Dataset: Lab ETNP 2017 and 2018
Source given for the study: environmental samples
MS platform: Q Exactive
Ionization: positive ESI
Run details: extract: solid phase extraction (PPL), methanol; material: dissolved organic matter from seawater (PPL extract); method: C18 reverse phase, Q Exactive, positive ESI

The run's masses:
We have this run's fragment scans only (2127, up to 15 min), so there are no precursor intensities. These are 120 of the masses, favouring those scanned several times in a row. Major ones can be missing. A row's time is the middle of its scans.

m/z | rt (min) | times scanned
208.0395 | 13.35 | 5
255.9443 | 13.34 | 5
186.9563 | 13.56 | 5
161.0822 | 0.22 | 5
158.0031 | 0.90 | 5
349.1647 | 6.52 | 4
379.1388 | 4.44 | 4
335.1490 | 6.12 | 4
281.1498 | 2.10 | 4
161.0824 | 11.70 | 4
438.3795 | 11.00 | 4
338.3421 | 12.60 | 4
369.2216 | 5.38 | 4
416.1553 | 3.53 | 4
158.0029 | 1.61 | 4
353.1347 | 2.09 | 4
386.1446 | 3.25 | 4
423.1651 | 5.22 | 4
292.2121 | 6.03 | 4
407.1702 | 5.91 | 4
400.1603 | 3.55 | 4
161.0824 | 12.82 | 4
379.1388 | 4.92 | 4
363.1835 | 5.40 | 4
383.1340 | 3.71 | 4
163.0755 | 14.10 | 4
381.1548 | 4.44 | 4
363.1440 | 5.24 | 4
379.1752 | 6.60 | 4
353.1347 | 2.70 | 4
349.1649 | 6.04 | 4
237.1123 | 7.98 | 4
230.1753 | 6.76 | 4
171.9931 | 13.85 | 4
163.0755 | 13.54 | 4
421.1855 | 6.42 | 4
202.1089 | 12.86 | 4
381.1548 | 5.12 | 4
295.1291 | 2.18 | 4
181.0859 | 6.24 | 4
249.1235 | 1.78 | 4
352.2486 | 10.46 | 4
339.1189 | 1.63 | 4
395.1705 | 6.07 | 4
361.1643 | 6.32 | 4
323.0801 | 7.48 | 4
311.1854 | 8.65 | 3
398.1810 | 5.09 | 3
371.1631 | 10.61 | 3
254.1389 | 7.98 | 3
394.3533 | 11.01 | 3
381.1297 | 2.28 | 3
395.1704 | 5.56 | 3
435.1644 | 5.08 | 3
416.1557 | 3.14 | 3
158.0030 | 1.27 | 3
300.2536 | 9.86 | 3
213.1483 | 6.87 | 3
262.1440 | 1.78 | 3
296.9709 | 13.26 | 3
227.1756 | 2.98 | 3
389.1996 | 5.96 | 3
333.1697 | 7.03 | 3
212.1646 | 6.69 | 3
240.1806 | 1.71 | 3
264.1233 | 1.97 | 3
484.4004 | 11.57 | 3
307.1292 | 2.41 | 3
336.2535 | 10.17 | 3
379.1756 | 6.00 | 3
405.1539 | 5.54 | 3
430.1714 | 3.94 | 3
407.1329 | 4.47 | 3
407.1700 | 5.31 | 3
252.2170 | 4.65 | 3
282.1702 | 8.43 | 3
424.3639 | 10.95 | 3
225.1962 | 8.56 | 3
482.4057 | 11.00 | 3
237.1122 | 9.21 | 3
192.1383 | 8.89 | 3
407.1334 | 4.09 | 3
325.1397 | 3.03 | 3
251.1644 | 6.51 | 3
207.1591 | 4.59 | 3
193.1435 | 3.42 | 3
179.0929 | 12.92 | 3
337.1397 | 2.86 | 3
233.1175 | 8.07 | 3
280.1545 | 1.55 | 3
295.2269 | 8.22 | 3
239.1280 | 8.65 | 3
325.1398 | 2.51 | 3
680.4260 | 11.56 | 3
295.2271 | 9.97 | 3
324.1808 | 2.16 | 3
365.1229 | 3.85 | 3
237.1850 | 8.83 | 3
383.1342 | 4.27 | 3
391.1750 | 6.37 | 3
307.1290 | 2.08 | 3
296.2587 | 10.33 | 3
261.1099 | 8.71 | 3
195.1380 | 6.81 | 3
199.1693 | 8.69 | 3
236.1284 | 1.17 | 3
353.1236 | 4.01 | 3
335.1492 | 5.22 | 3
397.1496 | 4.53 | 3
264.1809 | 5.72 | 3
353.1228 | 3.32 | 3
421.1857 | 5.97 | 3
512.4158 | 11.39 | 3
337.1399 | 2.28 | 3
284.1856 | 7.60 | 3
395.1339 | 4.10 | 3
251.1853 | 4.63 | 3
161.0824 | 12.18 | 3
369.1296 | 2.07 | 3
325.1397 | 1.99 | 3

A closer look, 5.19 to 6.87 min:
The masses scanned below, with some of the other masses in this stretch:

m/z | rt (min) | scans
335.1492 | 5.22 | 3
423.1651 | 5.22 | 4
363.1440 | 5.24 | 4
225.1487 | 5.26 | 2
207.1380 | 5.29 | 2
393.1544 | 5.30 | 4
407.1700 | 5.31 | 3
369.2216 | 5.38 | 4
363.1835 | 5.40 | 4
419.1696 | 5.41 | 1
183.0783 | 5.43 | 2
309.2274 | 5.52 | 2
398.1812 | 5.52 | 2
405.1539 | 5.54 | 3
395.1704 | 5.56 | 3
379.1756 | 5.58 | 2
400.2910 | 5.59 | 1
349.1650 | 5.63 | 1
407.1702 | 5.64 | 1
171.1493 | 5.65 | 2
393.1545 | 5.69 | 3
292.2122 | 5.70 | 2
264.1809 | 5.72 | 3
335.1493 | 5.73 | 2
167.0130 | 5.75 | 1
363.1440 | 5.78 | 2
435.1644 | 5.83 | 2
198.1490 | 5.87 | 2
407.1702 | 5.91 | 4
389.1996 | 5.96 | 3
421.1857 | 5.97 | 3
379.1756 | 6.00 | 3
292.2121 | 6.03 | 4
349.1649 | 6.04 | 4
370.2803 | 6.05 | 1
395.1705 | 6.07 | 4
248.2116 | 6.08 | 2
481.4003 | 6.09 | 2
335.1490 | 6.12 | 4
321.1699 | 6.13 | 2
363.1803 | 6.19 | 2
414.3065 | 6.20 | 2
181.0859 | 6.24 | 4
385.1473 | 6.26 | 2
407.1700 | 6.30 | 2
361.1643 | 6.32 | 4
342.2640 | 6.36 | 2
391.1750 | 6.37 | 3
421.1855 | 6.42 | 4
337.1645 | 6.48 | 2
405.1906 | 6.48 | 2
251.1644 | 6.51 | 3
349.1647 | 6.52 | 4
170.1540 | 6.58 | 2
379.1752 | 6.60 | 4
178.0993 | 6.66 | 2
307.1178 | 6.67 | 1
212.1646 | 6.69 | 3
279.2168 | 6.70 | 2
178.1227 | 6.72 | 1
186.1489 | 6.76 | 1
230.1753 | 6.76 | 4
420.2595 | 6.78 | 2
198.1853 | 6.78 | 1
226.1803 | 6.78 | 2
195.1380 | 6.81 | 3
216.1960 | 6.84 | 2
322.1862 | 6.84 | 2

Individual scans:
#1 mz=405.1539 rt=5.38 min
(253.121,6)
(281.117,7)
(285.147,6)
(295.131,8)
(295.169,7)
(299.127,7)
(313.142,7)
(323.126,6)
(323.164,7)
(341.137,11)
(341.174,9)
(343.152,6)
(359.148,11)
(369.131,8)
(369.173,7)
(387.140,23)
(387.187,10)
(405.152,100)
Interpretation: Probably not a sample metabolite as such: calcium adduct ion, CaC15H29N2O8+.

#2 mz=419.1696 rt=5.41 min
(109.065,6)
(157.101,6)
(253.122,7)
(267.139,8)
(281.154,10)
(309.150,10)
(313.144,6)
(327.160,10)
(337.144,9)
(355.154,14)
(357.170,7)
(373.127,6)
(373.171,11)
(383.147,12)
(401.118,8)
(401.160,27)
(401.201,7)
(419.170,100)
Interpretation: The ion is C22H27O8+. This scan alone may not settle the call.
Peak formulas, by exact mass:
- 419.170 precursor
- 401.160 C22H25O7+ (loss of H2O)
- 357.170 C21H25O5+ (loss of CH2O3)
- 355.154 C21H23O5+ (loss of CH2O2 + H2O)
- 337.144 C21H21O4+
- 327.160 C20H23O4+ (loss of C2H4O4)
- 313.144 C19H21O4+
- 309.150 C20H21O3+
- 281.154 C19H21O2+
- 267.139 C18H19O2+
- 253.122 C17H17O2+
- 157.101 C12H13+
- 109.065 C7H9O+

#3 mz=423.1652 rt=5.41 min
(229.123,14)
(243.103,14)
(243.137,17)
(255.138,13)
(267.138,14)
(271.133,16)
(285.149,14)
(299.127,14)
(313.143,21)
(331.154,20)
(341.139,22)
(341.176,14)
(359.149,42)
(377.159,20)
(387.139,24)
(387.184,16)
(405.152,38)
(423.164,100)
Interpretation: C21H27O9+; most likely C21H26O9 as [M+H]+. No structure assigned.
Peak formulas, by exact mass:
- 423.164 precursor
- 359.149 C20H23O6+ (loss of CH2O2 + H2O)
- 341.139 C20H21O5+
- 331.154 C19H23O5+ (loss of C2H4O4)
- 313.143 C19H21O4+
- 299.127 C18H19O4+
- 285.149 C18H21O3+
- 271.133 C17H19O3+
- 267.138 C18H19O2+
- 255.138 C17H19O2+
- 243.103 C15H15O3+
- 229.123 C15H17O2+

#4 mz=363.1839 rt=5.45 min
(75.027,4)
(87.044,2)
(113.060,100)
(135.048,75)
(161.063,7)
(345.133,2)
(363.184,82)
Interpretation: By mass alone: 113.060 C6H9O2+. Candidate ion formulas, none certain: C17H31O6S+, score 0.32.

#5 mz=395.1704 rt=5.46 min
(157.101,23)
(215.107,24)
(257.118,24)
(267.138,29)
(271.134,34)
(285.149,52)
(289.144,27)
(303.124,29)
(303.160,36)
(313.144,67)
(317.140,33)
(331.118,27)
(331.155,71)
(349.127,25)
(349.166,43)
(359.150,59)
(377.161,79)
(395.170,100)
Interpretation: C20H27O8+; most likely C20H26O8 as [M+H]+. No structure assigned. Class: Prenol lipids.
Peak formulas, by exact mass:
- 395.170 precursor
- 359.150 C20H23O6+ (loss of 2 H2O)
- 349.166 C19H25O6+ (loss of CH2O2)
- 331.155 C19H23O5+ (loss of CH2O2 + H2O)
- 331.118 C18H19O6+
- 317.140 C18H21O5+ (loss of C2H6O3)
- 313.144 C19H21O4+
- 303.160 C18H23O4+ (loss of C2H4O4)
- 303.124 C17H19O5+ (loss of C3H8O3)
- 289.144 C17H21O4+
- 285.149 C18H21O3+
- 271.134 C17H19O3+
- 267.138 C18H19O2+
- 257.118 C16H17O3+
- 215.107 C14H15O2+
- 157.101 C12H13+

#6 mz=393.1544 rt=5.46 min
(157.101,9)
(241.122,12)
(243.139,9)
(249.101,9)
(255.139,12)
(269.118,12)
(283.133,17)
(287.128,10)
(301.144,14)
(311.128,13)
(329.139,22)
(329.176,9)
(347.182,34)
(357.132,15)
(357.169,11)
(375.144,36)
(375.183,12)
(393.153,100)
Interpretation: C20H25O8+; most likely C20H24O8 as [M+H]+. No structure assigned.
Peak formulas, by exact mass:
- 393.153 precursor
- 375.144 C20H23O7+ (loss of H2O)
- 329.139 C19H21O5+ (loss of CH2O2 + H2O)
- 311.128 C19H19O4+
- 301.144 C18H21O4+ (loss of C2H4O4)
- 287.128 C17H19O4+
- 283.133 C18H19O3+
- 269.118 C17H17O3+
- 255.139 C17H19O2+
- 243.139 C16H19O2+
- 241.122 C16H17O2+
- 157.101 C12H13+
Possible structures for C20H24O8 [M+H]+ (probability):
- CC1C(=O)OC2CC34C5CC(C(C)(C)C)C36CC(=O)OC6OC4(C(=O)O5)C21O (0.15)
- CC1C(=O)OC2CC34C5CC(C(C)(C)C)C36C(OC(=O)C6O)OC4(C(=O)O5)C21 (0.06)
- CC1C(C)C23C(OC(=O)C2O)OC24C(=O)OC1C32C(C)C1OC(=O)C(C)C14C (0.05)
- CC1C(=O)OC2C1C13OC4OC(=O)CC45C(C(C)(C)C)CC(OC1=O)C35C2O (0.04)
- something else (0.70)

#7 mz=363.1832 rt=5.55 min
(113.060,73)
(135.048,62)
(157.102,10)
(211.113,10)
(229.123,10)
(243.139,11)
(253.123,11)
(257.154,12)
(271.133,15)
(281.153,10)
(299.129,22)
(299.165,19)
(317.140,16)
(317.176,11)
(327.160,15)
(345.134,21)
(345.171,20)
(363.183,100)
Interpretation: By mass alone: 157.102 C12H13+, 113.060 C6H9O2+.

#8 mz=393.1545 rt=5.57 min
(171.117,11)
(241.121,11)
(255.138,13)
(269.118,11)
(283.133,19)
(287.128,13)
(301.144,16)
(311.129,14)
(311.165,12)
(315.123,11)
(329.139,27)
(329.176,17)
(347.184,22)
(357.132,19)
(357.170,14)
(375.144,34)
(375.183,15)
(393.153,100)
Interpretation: C20H25O8+; most likely C20H24O8 as [M+H]+. No structure assigned.
Peak formulas, by exact mass:
- 393.153 precursor
- 375.144 C20H23O7+ (loss of H2O)
- 329.139 C19H21O5+ (loss of CH2O2 + H2O)
- 315.123 C18H19O5+ (loss of C2H6O3)
- 311.129 C19H19O4+
- 301.144 C18H21O4+ (loss of C2H4O4)
- 287.128 C17H19O4+
- 283.133 C18H19O3+
- 269.118 C17H17O3+
- 255.138 C17H19O2+
- 171.117 C13H15+
Possible structures for C20H24O8 [M+H]+ (probability):
- CC1C(=O)OC2CC34C5CC(C(C)(C)C)C36CC(=O)OC6OC4(C(=O)O5)C21O (0.07)
- CC1C(=O)OC2C1C13OC4OC(=O)CC45C(C(C)(C)C)CC(OC1=O)C35C2O (0.04)
- CC1=CC(=O)C(O)C2(C)C1CC1OC(=O)C(C)C(CC(=O)O)C13COC(=O)C23 (0.03)
- CC1C(C)C23C(OC(=O)C2O)OC24C(=O)OC1C32C(C)C1OC(=O)C(C)C14C (0.03)
- something else (0.83)

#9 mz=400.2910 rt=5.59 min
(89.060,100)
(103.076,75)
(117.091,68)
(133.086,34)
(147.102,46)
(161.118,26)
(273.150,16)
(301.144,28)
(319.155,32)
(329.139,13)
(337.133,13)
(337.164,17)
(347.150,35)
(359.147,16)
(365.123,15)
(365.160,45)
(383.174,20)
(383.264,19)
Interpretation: Tentative composition C18H42NO8+. The call may need more than this one scan.
Peak formulas, by exact mass:
- 383.264 C18H39O8+ (loss of NH3)
- 161.118 C8H17O3+
- 147.102 C7H15O3+
- 133.086 C6H13O3+
- 117.091 C6H13O2+
- 103.076 C5H11O2+
- 89.060 C4H9O2+

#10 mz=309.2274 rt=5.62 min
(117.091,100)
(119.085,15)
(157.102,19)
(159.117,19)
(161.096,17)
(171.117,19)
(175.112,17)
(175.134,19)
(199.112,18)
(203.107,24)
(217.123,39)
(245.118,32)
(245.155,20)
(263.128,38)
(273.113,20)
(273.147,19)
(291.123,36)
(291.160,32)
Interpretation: C15H33O6+; most likely C15H32O6 as [M+H]+. No structure assigned.

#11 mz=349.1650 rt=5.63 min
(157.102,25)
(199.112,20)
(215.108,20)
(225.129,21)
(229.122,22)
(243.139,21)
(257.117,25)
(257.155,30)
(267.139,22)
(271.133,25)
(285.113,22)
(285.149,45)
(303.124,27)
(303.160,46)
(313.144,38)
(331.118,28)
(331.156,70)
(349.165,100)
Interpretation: C19H25O6+; most likely C19H24O6 as [M+H]+. No structure assigned.
Peak formulas, by exact mass:
- 349.165 precursor
- 313.144 C19H21O4+ (loss of 2 H2O)
- 303.160 C18H23O4+ (loss of CH2O2)
- 303.124 C17H19O5+ (loss of C2H6O)
- 285.149 C18H21O3+ (loss of CH2O2 + H2O)
- 285.113 C17H17O4+
- 271.133 C17H19O3+ (loss of C2H6O3)
- 267.139 C18H19O2+
- 257.117 C16H17O3+ (loss of C3H8O3)
- 243.139 C16H19O2+
- 229.122 C15H17O2+
- 215.108 C14H15O2+
- 199.112 C14H15O+
- 157.102 C12H13+

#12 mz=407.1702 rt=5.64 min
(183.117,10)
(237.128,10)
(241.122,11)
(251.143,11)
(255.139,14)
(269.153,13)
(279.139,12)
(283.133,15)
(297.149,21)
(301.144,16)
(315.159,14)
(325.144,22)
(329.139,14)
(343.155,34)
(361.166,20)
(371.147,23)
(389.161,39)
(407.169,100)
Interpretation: C21H27O8+; most likely C21H26O8 as [M+H]+. No structure assigned.
Peak formulas, by exact mass:
- 407.169 precursor
- 389.161 C21H25O7+ (loss of H2O)
- 361.166 C20H25O6+ (loss of CH2O2)
- 343.155 C20H23O5+ (loss of CH2O2 + H2O)
- 329.139 C19H21O5+ (loss of C2H6O3)
- 325.144 C20H21O4+
- 315.159 C19H23O4+ (loss of C2H4O4)
- 301.144 C18H21O4+
- 297.149 C19H21O3+
- 283.133 C18H19O3+
- 279.139 C19H19O2+
- 269.153 C18H21O2+
- 251.143 C18H19O+
- 241.122 C16H17O2+
- 237.128 C17H17O+
- 183.117 C14H15+

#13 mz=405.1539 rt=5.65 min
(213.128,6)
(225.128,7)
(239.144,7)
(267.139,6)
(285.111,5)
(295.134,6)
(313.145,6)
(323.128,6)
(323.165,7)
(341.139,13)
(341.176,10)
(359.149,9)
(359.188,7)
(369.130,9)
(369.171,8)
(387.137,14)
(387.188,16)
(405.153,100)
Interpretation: Probably not a sample metabolite as such: calcium adduct ion, CaC15H29N2O8+.

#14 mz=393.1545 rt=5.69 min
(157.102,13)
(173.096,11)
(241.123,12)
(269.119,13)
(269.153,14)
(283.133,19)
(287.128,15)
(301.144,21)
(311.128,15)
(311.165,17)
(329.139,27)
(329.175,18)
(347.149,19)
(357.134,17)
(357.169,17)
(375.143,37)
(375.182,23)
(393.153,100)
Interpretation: C20H25O8+; most likely C20H24O8 as [M+H]+. No structure assigned.
Peak formulas, by exact mass:
- 393.153 precursor
- 357.134 C20H21O6+ (loss of 2 H2O)
- 347.149 C19H23O6+ (loss of CH2O2)
- 329.139 C19H21O5+ (loss of CH2O2 + H2O)
- 311.128 C19H19O4+
- 301.144 C18H21O4+ (loss of C2H4O4)
- 287.128 C17H19O4+
- 283.133 C18H19O3+
- 241.123 C16H17O2+
- 173.096 C12H13O+
- 157.102 C12H13+

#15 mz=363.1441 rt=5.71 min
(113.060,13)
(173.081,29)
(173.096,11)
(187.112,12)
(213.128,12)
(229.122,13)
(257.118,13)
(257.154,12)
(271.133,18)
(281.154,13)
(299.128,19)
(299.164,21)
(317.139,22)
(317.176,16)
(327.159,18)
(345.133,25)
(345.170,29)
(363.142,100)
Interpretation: C19H23O7+; most likely C19H22O7 as [M+H]+. No structure assigned.
Peak formulas, by exact mass:
- 363.142 precursor
- 345.133 C19H21O6+ (loss of H2O)
- 317.139 C18H21O5+ (loss of CH2O2)
- 299.128 C18H19O4+ (loss of CH2O2 + H2O)
- 271.133 C17H19O3+ (loss of C2H4O4)
- 257.154 C17H21O2+
- 257.118 C16H17O3+
- 229.122 C15H17O2+
- 213.128 C15H17O+
- 187.112 C13H15O+
- 173.096 C12H13O+
- 173.081 C8H13O4+
- 113.060 C6H9O2+

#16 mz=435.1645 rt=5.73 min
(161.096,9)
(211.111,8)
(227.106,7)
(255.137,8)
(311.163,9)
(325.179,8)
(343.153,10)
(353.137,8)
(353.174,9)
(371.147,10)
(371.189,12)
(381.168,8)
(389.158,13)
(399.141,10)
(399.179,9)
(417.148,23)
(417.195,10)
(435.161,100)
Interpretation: By mass alone: 161.096 C11H13O+.

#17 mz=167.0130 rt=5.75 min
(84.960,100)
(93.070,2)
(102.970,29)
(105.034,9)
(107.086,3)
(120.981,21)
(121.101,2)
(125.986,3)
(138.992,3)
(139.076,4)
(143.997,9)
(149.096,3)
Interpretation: Likely inorganic or metal-containing ion.

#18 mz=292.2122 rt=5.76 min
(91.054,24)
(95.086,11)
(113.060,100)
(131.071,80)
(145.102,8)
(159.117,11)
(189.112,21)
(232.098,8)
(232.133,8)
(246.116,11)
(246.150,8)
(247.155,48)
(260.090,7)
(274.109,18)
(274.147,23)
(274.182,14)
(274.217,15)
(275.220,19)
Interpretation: C14H30NO5+; most likely C14H26O5 as [M+NH4]+. No structure assigned.
Peak formulas, by exact mass:
- 247.155 C12H23O5+ (loss of C2H7N)
- 189.112 C9H17O4+
- 159.117 C12H15+
- 145.102 C11H13+
- 131.071 C6H11O3+
- 113.060 C6H9O2+
- 95.086 C7H11+
- 91.054 C7H7+

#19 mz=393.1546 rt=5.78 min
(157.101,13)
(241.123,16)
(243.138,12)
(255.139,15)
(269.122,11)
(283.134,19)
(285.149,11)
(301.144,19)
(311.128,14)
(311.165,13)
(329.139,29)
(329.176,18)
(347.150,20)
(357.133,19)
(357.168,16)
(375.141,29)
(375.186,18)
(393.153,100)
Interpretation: The ion is C20H25O8+.
Peak formulas, by exact mass:
- 393.153 precursor
- 357.133 C20H21O6+ (loss of 2 H2O)
- 347.150 C19H23O6+ (loss of CH2O2)
- 329.139 C19H21O5+ (loss of CH2O2 + H2O)
- 311.128 C19H19O4+
- 301.144 C18H21O4+ (loss of C2H4O4)
- 285.149 C18H21O3+
- 283.134 C18H19O3+
- 255.139 C17H19O2+
- 243.138 C16H19O2+
- 241.123 C16H17O2+
- 157.101 C12H13+

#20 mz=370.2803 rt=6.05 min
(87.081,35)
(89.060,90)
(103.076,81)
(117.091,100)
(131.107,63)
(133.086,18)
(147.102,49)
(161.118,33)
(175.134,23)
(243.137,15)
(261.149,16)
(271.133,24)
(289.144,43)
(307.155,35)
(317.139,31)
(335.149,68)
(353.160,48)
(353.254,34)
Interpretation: C17H40NO7+; most likely C17H36O7 as [M+NH4]+. No structure assigned.
Peak formulas, by exact mass:
- 353.254 C17H37O7+ (loss of NH3)
- 175.134 C9H19O3+
- 161.118 C8H17O3+
- 147.102 C7H15O3+
- 133.086 C6H13O3+
- 131.107 C7H15O2+
- 117.091 C6H13O2+
- 103.076 C5H11O2+
- 89.060 C4H9O2+
- 87.081 C5H11O+

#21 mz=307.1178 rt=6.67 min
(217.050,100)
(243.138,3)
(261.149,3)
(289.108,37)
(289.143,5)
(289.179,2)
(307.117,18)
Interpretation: C16H19O6+; most likely C16H18O6 as [M+H]+. No structure assigned.
Peak formulas, by exact mass:
- 307.117 precursor
- 289.108 C16H17O5+ (loss of H2O)
- 217.050 C12H9O4+ (loss of C4H10O2)

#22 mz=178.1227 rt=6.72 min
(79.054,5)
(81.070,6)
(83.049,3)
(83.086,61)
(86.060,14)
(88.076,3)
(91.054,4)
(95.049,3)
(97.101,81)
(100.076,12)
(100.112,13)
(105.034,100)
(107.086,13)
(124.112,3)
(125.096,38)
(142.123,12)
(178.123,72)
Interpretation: C11H16NO+; most likely C11H15NO as [M+H]+. No structure assigned.
Peak formulas, by exact mass:
- 178.123 precursor
- 125.096 C8H13O+ (loss of C3H3N)
- 107.086 C8H11+ (loss of C3H5NO)
- 105.034 C7H5O+ (loss of C4H11N)
- 100.076 C5H10NO+ (loss of C6H6)
- 97.101 C7H13+ (loss of C4H3NO)
- 86.060 C4H8NO+ (loss of C7H8)
- 83.086 C6H11+ (loss of C5H5NO)
- 81.070 C6H9+ (loss of C5H7NO)
- 79.054 C6H7+ (loss of C5H9NO)
Possible structures for C11H15NO [M+H]+ (probability):
- Rebemide, CCN(CC)C(=O)c1ccccc1 (0.25)
- N-(2-methylpropyl)benzamide, CC(C)CNC(=O)c1ccccc1 (0.14)
- N-Butylbenzamide, CCCCNC(=O)c1ccccc1 (0.04)
- something else (0.57)

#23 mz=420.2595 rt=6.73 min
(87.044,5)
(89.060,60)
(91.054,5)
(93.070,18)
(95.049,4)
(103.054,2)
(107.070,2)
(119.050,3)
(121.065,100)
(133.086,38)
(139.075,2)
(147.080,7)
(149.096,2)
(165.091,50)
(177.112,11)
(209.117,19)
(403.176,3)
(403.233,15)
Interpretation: Tentatively OCCOCCOCCOCCOCCOCCOCCOc1ccccc1 (C20H34O8, [M+NH4]+).
Peak formulas, by exact mass:
- 403.233 C20H35O8+ (loss of NH3)
- 209.117 C12H17O3+
- 177.112 C8H17O4+
- 165.091 C10H13O2+
- 147.080 C10H11O+
- 133.086 C6H13O3+
- 121.065 C8H9O+
- 95.049 C6H7O+
- 93.070 C7H9+
- 91.054 C7H7+
- 89.060 C4H9O2+
- 87.044 C4H7O2+
Possible structures for C20H34O8 [M+NH4]+ (probability):
- OCCOCCOCCOCCOCCOCCOCCOc1ccccc1 (0.57)
- something else (0.43)

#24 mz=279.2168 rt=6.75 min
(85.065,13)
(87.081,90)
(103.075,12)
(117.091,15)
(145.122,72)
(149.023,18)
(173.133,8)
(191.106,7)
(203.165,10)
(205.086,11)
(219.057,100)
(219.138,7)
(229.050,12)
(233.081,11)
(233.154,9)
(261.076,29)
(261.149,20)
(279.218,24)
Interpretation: C14H31O5+; most likely C14H30O5 as [M+H]+. No structure assigned. Class: Organooxygen compounds.
Peak formulas, by exact mass:
- 279.218 precursor
- 203.165 C11H23O3+ (loss of C3H8O2)
- 145.122 C8H17O2+
- 117.091 C6H13O2+
- 103.075 C5H11O2+
- 87.081 C5H11O+
- 85.065 C5H9O+
Possible structures for C14H30O5 [M+H]+ (probability):
- CCOCC(C)OCC(C)OCC(C)OCC(C)O (0.37)
- 2-[2-[2-(2-ethoxypropoxy)propoxy]propoxy]propan-1-ol, CCOC(C)COC(C)COC(C)COC(C)CO (0.11)
- something else (0.52)

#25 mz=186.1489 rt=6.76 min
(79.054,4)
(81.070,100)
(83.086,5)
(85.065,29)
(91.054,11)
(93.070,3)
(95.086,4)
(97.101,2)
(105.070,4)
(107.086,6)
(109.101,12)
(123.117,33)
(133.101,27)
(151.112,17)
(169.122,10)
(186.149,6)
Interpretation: The ion is C10H20NO2+.
Peak formulas, by exact mass:
- 186.149 precursor
- 169.122 C10H17O2+ (loss of NH3)
- 151.112 C10H15O+ (loss of H2O + NH3)
- 133.101 C10H13+ (loss of 2 H2O + NH3)
- 123.117 C9H15+ (loss of CH5NO2)
- 109.101 C8H13+ (loss of C2H7NO2)
- 107.086 C8H11+
- 91.054 C7H7+
- 85.065 C5H9O+
- 83.086 C6H11+
- 81.070 C6H9+

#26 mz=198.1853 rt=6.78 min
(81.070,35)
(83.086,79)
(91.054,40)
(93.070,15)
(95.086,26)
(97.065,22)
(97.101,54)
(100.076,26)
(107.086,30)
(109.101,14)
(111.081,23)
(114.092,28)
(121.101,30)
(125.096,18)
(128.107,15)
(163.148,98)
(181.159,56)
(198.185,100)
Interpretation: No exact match. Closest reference: 3-hydroxylauric acid, CCCCCCCCCC(O)CC(=O)O ([M+H-H2O]+ 199.1693), shifted by -0.9840 (+HN -O). That gives C12H24NO+. Probably O replaced by NH (such as acid to amide); the site is not known. Treat the relationship as a lead only.
Peak formulas, by exact mass:
- 198.185 precursor
- 181.159 C12H21O+ (loss of NH3)
- 163.148 C12H19+ (loss of H2O + NH3)
- 128.107 C7H14NO+ (loss of C5H10)
- 125.096 C8H13O+ (loss of C4H11N)
- 121.101 C9H13+
- 114.092 C6H12NO+ (loss of C6H12)
- 111.081 C7H11O+ (loss of C5H13N)
- 109.101 C8H13+ (loss of C4H11NO)
- 107.086 C8H11+
- 100.076 C5H10NO+ (loss of C7H14)
- 97.101 C7H13+
- 97.065 C6H9O+
- 95.086 C7H11+
- 93.070 C7H9+
- 83.086 C6H11+
- 81.070 C6H9+

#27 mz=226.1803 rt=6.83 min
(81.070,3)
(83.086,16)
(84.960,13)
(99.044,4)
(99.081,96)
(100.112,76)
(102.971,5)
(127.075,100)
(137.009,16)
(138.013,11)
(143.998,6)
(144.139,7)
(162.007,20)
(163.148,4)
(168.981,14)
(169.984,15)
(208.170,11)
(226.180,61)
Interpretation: C13H24NO2+; most likely C13H23NO2 as [M+H]+. No structure assigned.
Peak formulas, by exact mass:
- 226.180 precursor
- 208.170 C13H22NO+ (loss of H2O)
- 144.139 C8H18NO+ (loss of C5H6O)
- 127.075 C7H11O2+ (loss of C6H13N)
- 100.112 C6H14N+
- 99.081 C6H11O+
- 99.044 C5H7O2+
- 83.086 C6H11+
Possible structures for C13H23NO2 [M+H]+ (probability):
- N-cyclohexyl-6-oxoheptanamide, CC(=O)CCCCC(=O)NC1CCCCC1 (0.57)
- something else (0.43)

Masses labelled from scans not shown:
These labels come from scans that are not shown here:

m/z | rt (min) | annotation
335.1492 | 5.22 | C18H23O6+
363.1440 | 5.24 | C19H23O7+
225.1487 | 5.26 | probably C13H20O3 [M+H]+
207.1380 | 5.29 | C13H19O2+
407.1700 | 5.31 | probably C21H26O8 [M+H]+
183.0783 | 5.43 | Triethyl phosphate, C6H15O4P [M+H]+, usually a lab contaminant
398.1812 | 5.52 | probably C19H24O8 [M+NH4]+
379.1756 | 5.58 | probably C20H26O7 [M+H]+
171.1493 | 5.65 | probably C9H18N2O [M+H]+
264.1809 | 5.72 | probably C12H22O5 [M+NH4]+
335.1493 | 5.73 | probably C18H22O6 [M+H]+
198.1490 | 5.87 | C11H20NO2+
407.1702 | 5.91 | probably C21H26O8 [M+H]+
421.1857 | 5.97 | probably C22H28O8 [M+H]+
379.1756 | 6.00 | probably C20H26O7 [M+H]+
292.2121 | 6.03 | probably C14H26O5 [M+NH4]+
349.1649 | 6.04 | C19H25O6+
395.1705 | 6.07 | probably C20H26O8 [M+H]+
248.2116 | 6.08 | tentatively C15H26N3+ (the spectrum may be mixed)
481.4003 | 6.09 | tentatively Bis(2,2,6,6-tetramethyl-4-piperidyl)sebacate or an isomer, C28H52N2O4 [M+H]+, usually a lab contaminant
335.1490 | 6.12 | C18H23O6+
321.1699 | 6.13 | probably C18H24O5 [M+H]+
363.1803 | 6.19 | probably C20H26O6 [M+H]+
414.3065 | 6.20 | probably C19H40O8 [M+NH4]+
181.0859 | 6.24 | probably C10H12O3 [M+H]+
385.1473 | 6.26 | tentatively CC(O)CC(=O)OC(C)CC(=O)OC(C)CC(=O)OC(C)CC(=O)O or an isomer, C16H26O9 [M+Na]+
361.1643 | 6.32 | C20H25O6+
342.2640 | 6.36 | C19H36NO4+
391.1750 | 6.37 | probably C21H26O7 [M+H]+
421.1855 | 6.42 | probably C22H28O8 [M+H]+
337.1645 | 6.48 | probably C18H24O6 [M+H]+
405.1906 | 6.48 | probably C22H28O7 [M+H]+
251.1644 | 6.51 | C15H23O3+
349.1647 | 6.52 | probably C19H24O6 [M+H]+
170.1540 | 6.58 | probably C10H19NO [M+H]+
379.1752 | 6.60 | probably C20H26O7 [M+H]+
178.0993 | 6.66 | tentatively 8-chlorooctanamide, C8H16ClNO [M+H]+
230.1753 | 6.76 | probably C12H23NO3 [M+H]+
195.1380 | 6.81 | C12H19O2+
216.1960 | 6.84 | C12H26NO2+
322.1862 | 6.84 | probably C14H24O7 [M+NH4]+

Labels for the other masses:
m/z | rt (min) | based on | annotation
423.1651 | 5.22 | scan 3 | probably C21H26O9 [M+H]+
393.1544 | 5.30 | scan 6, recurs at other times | probably C20H24O8 [M+H]+ (perhaps background, or a peak's tail)
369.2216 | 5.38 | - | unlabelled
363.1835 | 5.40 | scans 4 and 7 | unlabelled
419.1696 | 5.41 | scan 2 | probably C22H27O8+
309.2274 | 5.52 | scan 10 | probably C15H32O6 [M+H]+
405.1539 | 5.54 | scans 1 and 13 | probably a calcium adduct ion
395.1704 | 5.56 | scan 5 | probably C20H26O8 [M+H]+
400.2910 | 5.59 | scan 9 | tentatively C18H42NO8+
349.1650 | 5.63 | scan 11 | probably C19H24O6 [M+H]+
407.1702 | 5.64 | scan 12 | probably C21H26O8 [M+H]+
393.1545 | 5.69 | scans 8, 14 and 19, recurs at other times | probably C20H24O8 [M+H]+ (perhaps background, or a peak's tail)
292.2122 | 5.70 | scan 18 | probably C14H26O5 [M+NH4]+
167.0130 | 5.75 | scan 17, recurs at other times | probably an inorganic or metal-containing ion (perhaps background, or a peak's tail)
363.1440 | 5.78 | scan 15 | probably C19H22O7 [M+H]+
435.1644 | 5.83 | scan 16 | unlabelled
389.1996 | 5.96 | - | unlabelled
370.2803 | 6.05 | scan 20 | probably C17H36O7 [M+NH4]+
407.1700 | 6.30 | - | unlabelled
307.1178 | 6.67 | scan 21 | probably C16H18O6 [M+H]+
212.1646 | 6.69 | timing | probably [M+H-H2O]+ of the molecule that gives 230.1753 (C12H23NO3)
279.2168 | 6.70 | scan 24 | probably C14H30O5 [M+H]+
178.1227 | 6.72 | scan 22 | probably C11H15NO [M+H]+
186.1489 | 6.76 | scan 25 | C10H20NO2+
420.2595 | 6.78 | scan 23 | tentatively OCCOCCOCCOCCOCCOCCOCCOc1ccccc1, C20H34O8 [M+NH4]+, usually a lab contaminant
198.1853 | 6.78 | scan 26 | C12H24NO+
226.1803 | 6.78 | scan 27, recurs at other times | probably C13H23NO2 [M+H]+ (perhaps background, or a peak's tail)

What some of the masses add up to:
- At 6.76 min, 2 masses probably come from one molecule, C12H23NO3: 230.1753 [M+H]+ and 212.1646 [M+H-H2O]+.